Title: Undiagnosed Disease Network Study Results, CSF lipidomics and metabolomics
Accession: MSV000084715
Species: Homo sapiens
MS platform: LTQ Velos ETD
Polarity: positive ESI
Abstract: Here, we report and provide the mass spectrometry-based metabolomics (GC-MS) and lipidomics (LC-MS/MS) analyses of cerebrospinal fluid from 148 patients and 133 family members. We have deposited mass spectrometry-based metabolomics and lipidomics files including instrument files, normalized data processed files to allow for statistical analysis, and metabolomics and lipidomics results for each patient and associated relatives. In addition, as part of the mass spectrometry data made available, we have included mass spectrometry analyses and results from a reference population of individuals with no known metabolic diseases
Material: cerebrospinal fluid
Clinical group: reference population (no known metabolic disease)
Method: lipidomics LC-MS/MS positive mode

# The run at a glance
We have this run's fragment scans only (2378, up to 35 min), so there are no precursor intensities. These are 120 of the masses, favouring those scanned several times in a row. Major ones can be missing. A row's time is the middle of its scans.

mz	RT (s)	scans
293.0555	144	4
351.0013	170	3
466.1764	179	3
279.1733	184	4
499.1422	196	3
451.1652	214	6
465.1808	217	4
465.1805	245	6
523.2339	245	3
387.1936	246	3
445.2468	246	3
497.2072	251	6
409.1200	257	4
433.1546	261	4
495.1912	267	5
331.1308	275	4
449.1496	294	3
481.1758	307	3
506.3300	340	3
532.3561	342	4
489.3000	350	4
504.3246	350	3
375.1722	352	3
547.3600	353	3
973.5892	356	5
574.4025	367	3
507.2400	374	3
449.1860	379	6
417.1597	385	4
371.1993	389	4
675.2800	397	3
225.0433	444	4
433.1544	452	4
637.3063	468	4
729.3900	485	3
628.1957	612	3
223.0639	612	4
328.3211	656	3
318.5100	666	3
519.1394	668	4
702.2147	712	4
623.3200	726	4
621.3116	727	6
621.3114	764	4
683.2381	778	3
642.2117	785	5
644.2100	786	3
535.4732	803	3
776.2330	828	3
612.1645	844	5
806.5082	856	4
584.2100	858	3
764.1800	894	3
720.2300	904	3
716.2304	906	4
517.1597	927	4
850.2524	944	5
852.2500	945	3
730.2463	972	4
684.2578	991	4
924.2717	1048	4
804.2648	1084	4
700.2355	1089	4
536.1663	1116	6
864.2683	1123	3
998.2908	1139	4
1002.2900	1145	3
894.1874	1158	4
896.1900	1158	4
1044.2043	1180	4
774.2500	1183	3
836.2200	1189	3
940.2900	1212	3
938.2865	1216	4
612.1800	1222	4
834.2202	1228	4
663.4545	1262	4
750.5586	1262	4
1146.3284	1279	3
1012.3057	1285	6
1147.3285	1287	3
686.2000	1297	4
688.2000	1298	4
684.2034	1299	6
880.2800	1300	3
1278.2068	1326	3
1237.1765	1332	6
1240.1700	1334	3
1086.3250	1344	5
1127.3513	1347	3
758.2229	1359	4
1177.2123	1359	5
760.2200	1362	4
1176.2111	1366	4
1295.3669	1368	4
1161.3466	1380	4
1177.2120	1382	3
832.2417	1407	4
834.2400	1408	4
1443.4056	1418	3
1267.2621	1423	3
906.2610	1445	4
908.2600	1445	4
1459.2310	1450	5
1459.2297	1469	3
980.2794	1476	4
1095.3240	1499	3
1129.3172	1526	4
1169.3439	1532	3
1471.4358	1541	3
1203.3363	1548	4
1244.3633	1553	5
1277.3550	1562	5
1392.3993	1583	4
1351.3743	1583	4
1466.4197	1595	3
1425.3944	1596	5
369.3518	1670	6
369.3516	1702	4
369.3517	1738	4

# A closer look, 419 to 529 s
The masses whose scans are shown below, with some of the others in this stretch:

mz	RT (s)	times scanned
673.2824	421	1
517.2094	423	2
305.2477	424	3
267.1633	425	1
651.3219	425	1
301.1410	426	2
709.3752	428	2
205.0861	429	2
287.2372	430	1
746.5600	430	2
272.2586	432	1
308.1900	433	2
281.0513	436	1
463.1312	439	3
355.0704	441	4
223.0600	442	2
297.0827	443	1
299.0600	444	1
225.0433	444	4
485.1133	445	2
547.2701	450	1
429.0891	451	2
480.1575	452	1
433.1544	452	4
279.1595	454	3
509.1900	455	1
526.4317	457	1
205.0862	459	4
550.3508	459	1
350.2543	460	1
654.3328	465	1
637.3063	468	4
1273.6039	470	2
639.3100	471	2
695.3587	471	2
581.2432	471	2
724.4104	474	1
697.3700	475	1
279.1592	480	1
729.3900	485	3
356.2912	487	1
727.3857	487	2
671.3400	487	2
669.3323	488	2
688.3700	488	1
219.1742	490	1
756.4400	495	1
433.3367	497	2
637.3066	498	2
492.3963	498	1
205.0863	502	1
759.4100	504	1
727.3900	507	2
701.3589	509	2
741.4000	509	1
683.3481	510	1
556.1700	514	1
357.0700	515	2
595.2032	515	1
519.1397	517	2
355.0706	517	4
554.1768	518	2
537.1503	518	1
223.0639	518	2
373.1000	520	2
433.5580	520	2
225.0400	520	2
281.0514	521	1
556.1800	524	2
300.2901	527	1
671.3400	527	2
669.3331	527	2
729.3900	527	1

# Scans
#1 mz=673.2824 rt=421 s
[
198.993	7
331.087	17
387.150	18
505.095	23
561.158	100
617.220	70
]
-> Neutral losses: C4H8 to 617.220. Formula candidates: C26H51NaO16P+, score 0.09. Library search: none.

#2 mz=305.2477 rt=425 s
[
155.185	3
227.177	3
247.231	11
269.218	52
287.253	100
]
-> Composition C20H33O2+; not identified further. A better scan would help confirm this. Some main peaks are unassigned, so the spectrum may be mixed.

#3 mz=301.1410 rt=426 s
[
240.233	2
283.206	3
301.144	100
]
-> Composition C16H22NaO4+; not identified further. Another ion of the same compound would help confirm this.

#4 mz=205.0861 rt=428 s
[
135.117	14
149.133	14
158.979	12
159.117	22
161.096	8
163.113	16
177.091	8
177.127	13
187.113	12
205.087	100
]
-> Tentative composition C12H13O3+. A better scan would help confirm this.

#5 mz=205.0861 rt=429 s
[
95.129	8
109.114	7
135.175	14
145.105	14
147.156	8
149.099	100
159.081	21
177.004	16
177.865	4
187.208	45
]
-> Tentative composition C12H13O3+. Some main peaks are unassigned, so the spectrum may be mixed.

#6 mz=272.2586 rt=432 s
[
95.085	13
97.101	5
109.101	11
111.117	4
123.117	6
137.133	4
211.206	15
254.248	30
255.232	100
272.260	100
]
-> [M+H]+ of C16H33NO2. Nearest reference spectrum Myristoyl Ethanolamide, CCCCCCCCCCCCCC(=O)NCCO; the fit is partial, so an isomer is as likely. Chain isomers are possible.
Assigned peaks: 272.260 precursor | 255.232 C16H31O2+ | 254.248 C16H32NO+ | 211.206 C14H27O+ | 123.117 C9H15+ | 111.117 C8H15+ | 109.101 C8H13+ | 97.101 C7H13+ | 95.085 C7H11+

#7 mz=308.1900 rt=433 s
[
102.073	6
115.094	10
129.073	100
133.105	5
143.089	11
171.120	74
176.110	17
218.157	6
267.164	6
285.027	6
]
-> Formula candidates: C14H30NO4S+, score 0.81. Top candidate: [M+H]+ of C14H29NO4S. Assuming C14H30NO4S+: assigned ions: 267.164 C12H27O4S+, 218.157 C11H24NOS+, 176.110 C8H18NOS+, 171.120 C10H19S+, 143.089 C8H15S+, 133.105 C7H17S+, 129.073 C7H13S+. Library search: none.

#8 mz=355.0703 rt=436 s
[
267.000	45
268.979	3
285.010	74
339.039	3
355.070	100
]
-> Reads as siloxane background ion. Estimated probability 0.95.

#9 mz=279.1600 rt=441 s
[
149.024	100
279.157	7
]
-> C16H23O4+; most likely C16H22O4 as [M+H]+. No structure assigned. Estimated probability 0.83. Class: Benzene and substituted derivatives.
Assigned peaks: 279.157 precursor | 149.024 C8H5O3+
Possible structures for C16H22O4 [M+H]+ (probability): Dibutyl phthalate, CCCCOC(=O)c1ccccc1C(=O)OCCCC (0.34) | Octyl hydrogen phthalate, CCCCCCCCOC(=O)c1ccccc1C(=O)O (0.06) | Diisobutyl phthalate, CC(C)COC(=O)c1ccccc1C(=O)OCC(C)C (0.06) | other (0.54)

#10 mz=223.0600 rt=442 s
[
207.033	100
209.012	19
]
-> Reads as siloxane background ion. Estimated probability 0.95.

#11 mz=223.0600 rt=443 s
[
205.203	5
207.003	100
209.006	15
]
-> Reads as siloxane background ion. A better scan would help confirm this. Estimated probability 0.93.

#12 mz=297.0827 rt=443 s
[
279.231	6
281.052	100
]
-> Reads as siloxane background ion. Estimated probability 0.95.

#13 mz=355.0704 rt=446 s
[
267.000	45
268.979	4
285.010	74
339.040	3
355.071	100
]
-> Reads as siloxane background ion. Estimated probability 0.95.

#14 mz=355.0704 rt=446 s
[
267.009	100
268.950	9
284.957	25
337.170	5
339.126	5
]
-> Reads as siloxane background ion. A better scan would help confirm this. Estimated probability 0.93.

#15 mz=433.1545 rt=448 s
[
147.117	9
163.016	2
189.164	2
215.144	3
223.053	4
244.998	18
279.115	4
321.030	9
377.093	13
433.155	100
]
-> Neutral losses: C4H8 to 377.093. By mass alone: 147.117 C11H15+. Formula candidates: C19H31O7P2+, score 0.43; C24H27NaO4P+, score 0.10. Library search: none.

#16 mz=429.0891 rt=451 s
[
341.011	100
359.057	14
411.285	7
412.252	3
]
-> Reads as siloxane background ion. A better scan would help confirm this. Estimated probability 0.93.

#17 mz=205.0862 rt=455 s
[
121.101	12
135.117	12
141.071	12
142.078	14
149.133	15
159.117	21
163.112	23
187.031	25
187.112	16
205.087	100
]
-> Tentative composition C12H13O3+.

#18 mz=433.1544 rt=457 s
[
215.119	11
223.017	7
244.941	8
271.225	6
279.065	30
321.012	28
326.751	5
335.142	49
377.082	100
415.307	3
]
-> Formula candidates: C20H25N4O5S+, score 0.10. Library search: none.

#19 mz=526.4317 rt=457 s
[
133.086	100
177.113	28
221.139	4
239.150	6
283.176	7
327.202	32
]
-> C27H60NO8+; most likely C27H56O8 as [M+NH4]+. No structure assigned. Estimated probability 0.98.
Assigned peaks: 327.202 C14H31O8+ | 283.176 C12H27O7+ | 239.150 C10H23O6+
Possible structures for C27H56O8 [M+NH4]+ (probability): CCCCCCCCCCCCCOCCOCCOCCOCCOCCOCCOCCO (0.17) | CCCCCCCCCCCC(C)OCCOCCOCCOCCOCCOCCOCCO (in silico) (0.09) | other (0.74)

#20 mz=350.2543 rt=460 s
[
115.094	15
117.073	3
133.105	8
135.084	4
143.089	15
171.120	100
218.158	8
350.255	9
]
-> Formula candidates: C18H40NOS2+, score 0.12. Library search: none.

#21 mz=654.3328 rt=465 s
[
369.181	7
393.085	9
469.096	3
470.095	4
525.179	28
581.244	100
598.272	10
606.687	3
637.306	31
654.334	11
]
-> Tentative composition C33H54NO8P2+. Estimated probability 0.58.
Assigned peaks: 654.334 precursor | 637.306 C33H51O8P2+ | 598.272 C29H46NO8P2+ | 581.244 C29H43O8P2+ | 525.179 C25H35O8P2+
Possible structures for C33H50O8P2 [M+NH4]+ (probability): CC(C)(C)c1ccc(OP2(=O)OCC3(CO2)COP(=O)(Oc2ccc(C(C)(C)C)cc2C(C)(C)C)OC3)c(C(C)(C)C)c1 (0.33) | other (0.67)

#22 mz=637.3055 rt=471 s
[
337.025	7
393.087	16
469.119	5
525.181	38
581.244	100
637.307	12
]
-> Tentative composition C33H51O8P2+. Another ion of the same compound would help confirm this. Estimated probability 0.70.
Assigned peaks: 637.307 precursor | 581.244 C29H43O8P2+ | 525.181 C25H35O8P2+ | 469.119 C21H27O8P2+ | 393.087 C15H23O8P2+ | 337.025 C11H15O8P2+

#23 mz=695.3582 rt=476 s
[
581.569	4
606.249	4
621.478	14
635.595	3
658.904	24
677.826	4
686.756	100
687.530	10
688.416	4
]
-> Tentative composition C35H57N2O8P2+. Another ion of the same compound would help confirm this. Some main peaks are unassigned, so the spectrum may be mixed.

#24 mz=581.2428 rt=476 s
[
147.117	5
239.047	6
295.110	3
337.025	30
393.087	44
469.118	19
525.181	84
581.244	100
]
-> Neutral losses: C4H8 to 525.181. By mass alone: 147.117 C11H15+. Formula candidates: C23H42NaO15+, score 0.30; C29H43O8P2+, score 0.18. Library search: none.

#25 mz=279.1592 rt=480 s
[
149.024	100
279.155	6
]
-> Tentatively Dibutyl phthalate, CCCCOC(=O)c1ccccc1C(=O)OCCCC or a related isomer (C16H22O4, [M+H]+). Estimated probability 0.51.
Assigned peaks: 149.024 C8H5O3+

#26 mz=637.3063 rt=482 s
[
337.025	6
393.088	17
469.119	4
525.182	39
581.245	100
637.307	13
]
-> Tentative composition C33H51O8P2+. Another ion of the same compound would help confirm this. Estimated probability 0.70.
Assigned peaks: 637.307 precursor | 581.245 C29H43O8P2+ | 525.182 C25H35O8P2+ | 469.119 C21H27O8P2+ | 393.088 C15H23O8P2+

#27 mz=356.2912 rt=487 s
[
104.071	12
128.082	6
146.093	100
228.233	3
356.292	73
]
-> C19H38N3O3+; most likely C19H37N3O3 as [M+H]+. No structure assigned. Estimated probability 0.98.
Assigned peaks: 356.292 precursor | 146.093 C5H12N3O2+ | 128.082 C5H10N3O+ | 104.071 C4H10NO2+
Possible structures for C19H37N3O3 [M+H]+ (probability): CCCCCCCCCCCCCC(=O)NC(=N)N(C)CC(=O)OC (in silico) (0.15) | other (0.85)

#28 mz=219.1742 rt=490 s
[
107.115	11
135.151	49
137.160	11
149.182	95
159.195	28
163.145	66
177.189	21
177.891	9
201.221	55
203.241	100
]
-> Tentative composition C15H23O+. A better scan would help confirm this. Some main peaks are unassigned, so the spectrum may be mixed.

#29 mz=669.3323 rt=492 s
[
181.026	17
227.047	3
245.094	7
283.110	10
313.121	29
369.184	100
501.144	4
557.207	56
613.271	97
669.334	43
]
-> Neutral losses: C4H8 to 613.271. Formula candidates: C34H55O9P2+, score 0.18; C41H46N2NaO5+, score 0.12. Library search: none.

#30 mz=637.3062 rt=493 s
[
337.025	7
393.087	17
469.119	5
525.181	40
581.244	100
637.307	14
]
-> Neutral losses: C4H8 to 581.244. Formula candidates: C29H49O15+, score 0.74. Top candidate: [M+H]+ of C29H48O15. Assuming C29H49O15+: peaks explained: 581.244 C25H41O15+, 525.181 C21H33O15+, 469.119 C17H25O15+, 393.087 C11H21O15+. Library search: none.

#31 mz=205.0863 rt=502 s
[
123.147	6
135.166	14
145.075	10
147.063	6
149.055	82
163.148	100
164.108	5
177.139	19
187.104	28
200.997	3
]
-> Tentative composition C12H13O3+. A better scan would help confirm this. Some main peaks are unassigned, so the spectrum may be mixed.

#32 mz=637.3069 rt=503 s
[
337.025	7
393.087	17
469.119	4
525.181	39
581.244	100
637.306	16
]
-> Neutral losses: C4H8 to 581.244. Formula candidates: C29H49O15+, score 0.89. Top candidate: [M+H]+ of C29H48O15. Assuming C29H49O15+: assigned product ions: 581.244 C25H41O15+, 525.181 C21H33O15+, 469.119 C17H25O15+, 393.087 C11H21O15+. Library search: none.

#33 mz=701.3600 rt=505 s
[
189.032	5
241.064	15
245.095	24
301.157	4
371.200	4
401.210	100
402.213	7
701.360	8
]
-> Tentative composition C35H59O10P2+. Estimated probability 0.75.
Assigned peaks: 701.360 precursor | 401.210 C20H34O6P+ | 245.095 C11H18O4P+ | 241.064 C11H14O4P+ | 189.032 C7H10O4P+

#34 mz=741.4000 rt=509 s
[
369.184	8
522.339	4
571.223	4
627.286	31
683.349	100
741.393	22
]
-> No formula scored well. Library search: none.

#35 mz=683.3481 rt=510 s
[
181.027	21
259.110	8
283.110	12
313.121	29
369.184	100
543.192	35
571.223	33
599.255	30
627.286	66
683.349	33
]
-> Tentative composition C35H57O9P2+. Another ion of the same compound would help confirm this. Estimated probability 0.72.
Assigned peaks: 683.349 precursor | 627.286 C31H49O9P2+ | 599.255 C29H45O9P2+ | 571.223 C27H41O9P2+ | 543.192 C25H37O9P2+ | 369.184 C19H30O5P+ | 313.121 C15H22O5P+ | 283.110 C14H20O4P+ | 259.110 C12H20O4P+ | 181.027 C5H10O5P+

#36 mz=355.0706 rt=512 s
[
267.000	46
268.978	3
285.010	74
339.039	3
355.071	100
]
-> Reads as siloxane background ion. Estimated probability 0.95.

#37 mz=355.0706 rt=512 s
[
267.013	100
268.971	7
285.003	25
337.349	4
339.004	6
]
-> Reads as siloxane background ion. A better scan would help confirm this. Estimated probability 0.93.

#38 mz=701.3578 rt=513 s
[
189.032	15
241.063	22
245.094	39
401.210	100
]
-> Tentative composition C35H59O10P2+. Estimated probability 0.75.
Assigned peaks: 401.210 C20H34O6P+ | 245.094 C11H18O4P+ | 241.063 C11H14O4P+ | 189.032 C7H10O4P+

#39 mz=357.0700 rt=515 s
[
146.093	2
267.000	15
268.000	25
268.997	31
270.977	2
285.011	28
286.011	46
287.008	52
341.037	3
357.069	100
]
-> Formula candidates: C15H12F3N2O5+, score 0.58. Top candidate: [M+H]+ of C15H11F3N2O5. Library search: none.

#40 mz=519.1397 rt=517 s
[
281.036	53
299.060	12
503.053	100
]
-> Reads as siloxane background ion. A better scan would help confirm this. Estimated probability 0.93.

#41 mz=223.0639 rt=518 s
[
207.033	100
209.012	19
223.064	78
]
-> Reads as siloxane background ion. Estimated probability 0.95.

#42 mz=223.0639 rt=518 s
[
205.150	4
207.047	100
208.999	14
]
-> Reads as siloxane background ion. A better scan would help confirm this. Estimated probability 0.93.

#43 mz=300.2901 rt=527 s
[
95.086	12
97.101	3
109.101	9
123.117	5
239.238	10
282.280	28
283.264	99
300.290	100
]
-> [M+H]+ of C18H37NO2; probably Palmitoylethanolamide, CCCCCCCCCCCCCCCC(=O)NCCO or a near isomer. Estimated probability 0.74.
Assigned peaks: 300.290 precursor | 283.264 C18H35O2+ | 282.280 C18H36NO+ | 239.238 C16H31O+ | 123.117 C9H15+ | 109.101 C8H13+ | 95.086 C7H11+

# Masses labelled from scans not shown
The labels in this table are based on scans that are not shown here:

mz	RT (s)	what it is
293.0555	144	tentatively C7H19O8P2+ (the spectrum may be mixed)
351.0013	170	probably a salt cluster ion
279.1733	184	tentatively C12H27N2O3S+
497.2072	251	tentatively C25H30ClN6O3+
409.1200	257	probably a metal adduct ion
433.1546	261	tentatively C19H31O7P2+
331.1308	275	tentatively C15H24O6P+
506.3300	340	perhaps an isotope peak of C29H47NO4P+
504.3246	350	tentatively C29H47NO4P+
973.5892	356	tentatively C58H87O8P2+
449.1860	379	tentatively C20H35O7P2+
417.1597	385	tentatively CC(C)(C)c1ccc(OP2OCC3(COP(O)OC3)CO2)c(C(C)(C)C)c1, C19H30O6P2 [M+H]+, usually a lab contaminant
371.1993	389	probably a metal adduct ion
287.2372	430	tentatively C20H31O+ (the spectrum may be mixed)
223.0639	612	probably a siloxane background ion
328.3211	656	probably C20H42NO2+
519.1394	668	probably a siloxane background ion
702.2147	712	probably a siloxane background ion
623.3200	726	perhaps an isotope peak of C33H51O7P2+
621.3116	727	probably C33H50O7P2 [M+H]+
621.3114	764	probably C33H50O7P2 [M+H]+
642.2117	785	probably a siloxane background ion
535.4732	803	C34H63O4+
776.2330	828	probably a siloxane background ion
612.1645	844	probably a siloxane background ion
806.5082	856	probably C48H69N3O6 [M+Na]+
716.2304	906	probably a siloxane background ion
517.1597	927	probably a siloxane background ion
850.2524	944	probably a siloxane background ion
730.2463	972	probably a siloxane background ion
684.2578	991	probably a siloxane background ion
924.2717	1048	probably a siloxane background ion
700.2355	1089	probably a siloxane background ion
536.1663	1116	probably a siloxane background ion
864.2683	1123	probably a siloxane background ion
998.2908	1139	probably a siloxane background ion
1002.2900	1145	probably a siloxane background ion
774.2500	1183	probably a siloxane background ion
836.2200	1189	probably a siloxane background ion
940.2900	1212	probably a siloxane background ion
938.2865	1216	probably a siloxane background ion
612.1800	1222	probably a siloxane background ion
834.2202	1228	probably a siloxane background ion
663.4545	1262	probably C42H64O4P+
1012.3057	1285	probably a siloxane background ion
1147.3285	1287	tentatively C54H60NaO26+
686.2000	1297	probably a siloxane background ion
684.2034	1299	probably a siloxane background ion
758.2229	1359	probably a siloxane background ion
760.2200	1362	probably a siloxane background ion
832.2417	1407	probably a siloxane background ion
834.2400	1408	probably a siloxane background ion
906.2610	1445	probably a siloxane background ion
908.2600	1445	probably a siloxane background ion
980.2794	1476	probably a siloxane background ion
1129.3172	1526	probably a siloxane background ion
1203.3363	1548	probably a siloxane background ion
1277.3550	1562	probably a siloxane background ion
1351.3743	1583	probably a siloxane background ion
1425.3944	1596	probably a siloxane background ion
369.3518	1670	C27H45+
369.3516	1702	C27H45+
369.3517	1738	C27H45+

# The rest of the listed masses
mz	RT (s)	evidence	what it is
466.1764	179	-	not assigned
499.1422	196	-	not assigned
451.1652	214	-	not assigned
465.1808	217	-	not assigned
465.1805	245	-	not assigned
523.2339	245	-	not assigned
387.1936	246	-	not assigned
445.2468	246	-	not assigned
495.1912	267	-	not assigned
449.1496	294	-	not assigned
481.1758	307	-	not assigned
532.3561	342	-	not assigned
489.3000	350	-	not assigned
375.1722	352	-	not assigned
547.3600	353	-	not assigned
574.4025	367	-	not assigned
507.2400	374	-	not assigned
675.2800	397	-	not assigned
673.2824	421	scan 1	not assigned
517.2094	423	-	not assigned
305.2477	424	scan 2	probably C20H33O2+ (the spectrum may be mixed)
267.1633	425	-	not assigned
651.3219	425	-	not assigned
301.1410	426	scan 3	probably C16H22NaO4+
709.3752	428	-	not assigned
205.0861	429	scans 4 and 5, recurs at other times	tentatively C12H13O3+ (perhaps background, or a peak's tail)
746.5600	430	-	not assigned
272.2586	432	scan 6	tentatively Myristoyl Ethanolamide or an isomer, C16H33NO2 [M+H]+
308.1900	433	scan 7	not assigned
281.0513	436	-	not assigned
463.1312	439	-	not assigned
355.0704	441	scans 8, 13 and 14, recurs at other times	probably a siloxane background ion (perhaps background, or a peak's tail)
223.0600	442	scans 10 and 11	probably a siloxane background ion
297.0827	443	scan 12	probably a siloxane background ion
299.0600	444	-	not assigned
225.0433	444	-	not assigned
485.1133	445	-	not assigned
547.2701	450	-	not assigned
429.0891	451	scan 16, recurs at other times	probably a siloxane background ion (perhaps background, or a peak's tail)
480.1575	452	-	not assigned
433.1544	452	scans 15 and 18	not assigned
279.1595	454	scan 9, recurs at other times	probably C16H22O4 [M+H]+ (perhaps background, or a peak's tail)
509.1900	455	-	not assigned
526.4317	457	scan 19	probably C27H56O8 [M+NH4]+
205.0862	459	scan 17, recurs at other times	tentatively C12H13O3+ (perhaps background, or a peak's tail)
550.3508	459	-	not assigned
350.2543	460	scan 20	not assigned
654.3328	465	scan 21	tentatively C33H54NO8P2+
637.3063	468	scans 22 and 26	tentatively C33H51O8P2+
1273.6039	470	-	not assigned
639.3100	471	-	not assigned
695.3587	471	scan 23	tentatively C35H57N2O8P2+ (the spectrum may be mixed)
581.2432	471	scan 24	not assigned
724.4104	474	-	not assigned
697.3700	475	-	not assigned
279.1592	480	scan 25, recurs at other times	tentatively Dibutyl phthalate or an isomer, C16H22O4 [M+H]+, usually a lab contaminant (perhaps background, or a peak's tail)
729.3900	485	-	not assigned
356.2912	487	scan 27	probably C19H37N3O3 [M+H]+
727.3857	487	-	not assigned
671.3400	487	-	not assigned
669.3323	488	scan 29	not assigned
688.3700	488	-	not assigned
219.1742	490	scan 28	tentatively C15H23O+ (the spectrum may be mixed)
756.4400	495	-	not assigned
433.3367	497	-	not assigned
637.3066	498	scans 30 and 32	not assigned
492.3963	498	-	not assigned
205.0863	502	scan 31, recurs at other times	tentatively C12H13O3+ (the spectrum may be mixed) (perhaps background, or a peak's tail)
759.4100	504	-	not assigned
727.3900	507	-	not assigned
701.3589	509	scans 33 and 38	tentatively C35H59O10P2+
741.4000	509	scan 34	not assigned
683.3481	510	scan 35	tentatively C35H57O9P2+
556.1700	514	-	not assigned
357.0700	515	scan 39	not assigned
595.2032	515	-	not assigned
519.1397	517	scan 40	probably a siloxane background ion
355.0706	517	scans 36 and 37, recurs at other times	probably a siloxane background ion (perhaps background, or a peak's tail)
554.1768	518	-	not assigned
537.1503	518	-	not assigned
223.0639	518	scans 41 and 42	probably a siloxane background ion
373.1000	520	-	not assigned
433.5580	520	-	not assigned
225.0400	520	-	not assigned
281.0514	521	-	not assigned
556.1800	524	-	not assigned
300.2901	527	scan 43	likely Palmitoylethanolamide or an isomer, C18H37NO2 [M+H]+
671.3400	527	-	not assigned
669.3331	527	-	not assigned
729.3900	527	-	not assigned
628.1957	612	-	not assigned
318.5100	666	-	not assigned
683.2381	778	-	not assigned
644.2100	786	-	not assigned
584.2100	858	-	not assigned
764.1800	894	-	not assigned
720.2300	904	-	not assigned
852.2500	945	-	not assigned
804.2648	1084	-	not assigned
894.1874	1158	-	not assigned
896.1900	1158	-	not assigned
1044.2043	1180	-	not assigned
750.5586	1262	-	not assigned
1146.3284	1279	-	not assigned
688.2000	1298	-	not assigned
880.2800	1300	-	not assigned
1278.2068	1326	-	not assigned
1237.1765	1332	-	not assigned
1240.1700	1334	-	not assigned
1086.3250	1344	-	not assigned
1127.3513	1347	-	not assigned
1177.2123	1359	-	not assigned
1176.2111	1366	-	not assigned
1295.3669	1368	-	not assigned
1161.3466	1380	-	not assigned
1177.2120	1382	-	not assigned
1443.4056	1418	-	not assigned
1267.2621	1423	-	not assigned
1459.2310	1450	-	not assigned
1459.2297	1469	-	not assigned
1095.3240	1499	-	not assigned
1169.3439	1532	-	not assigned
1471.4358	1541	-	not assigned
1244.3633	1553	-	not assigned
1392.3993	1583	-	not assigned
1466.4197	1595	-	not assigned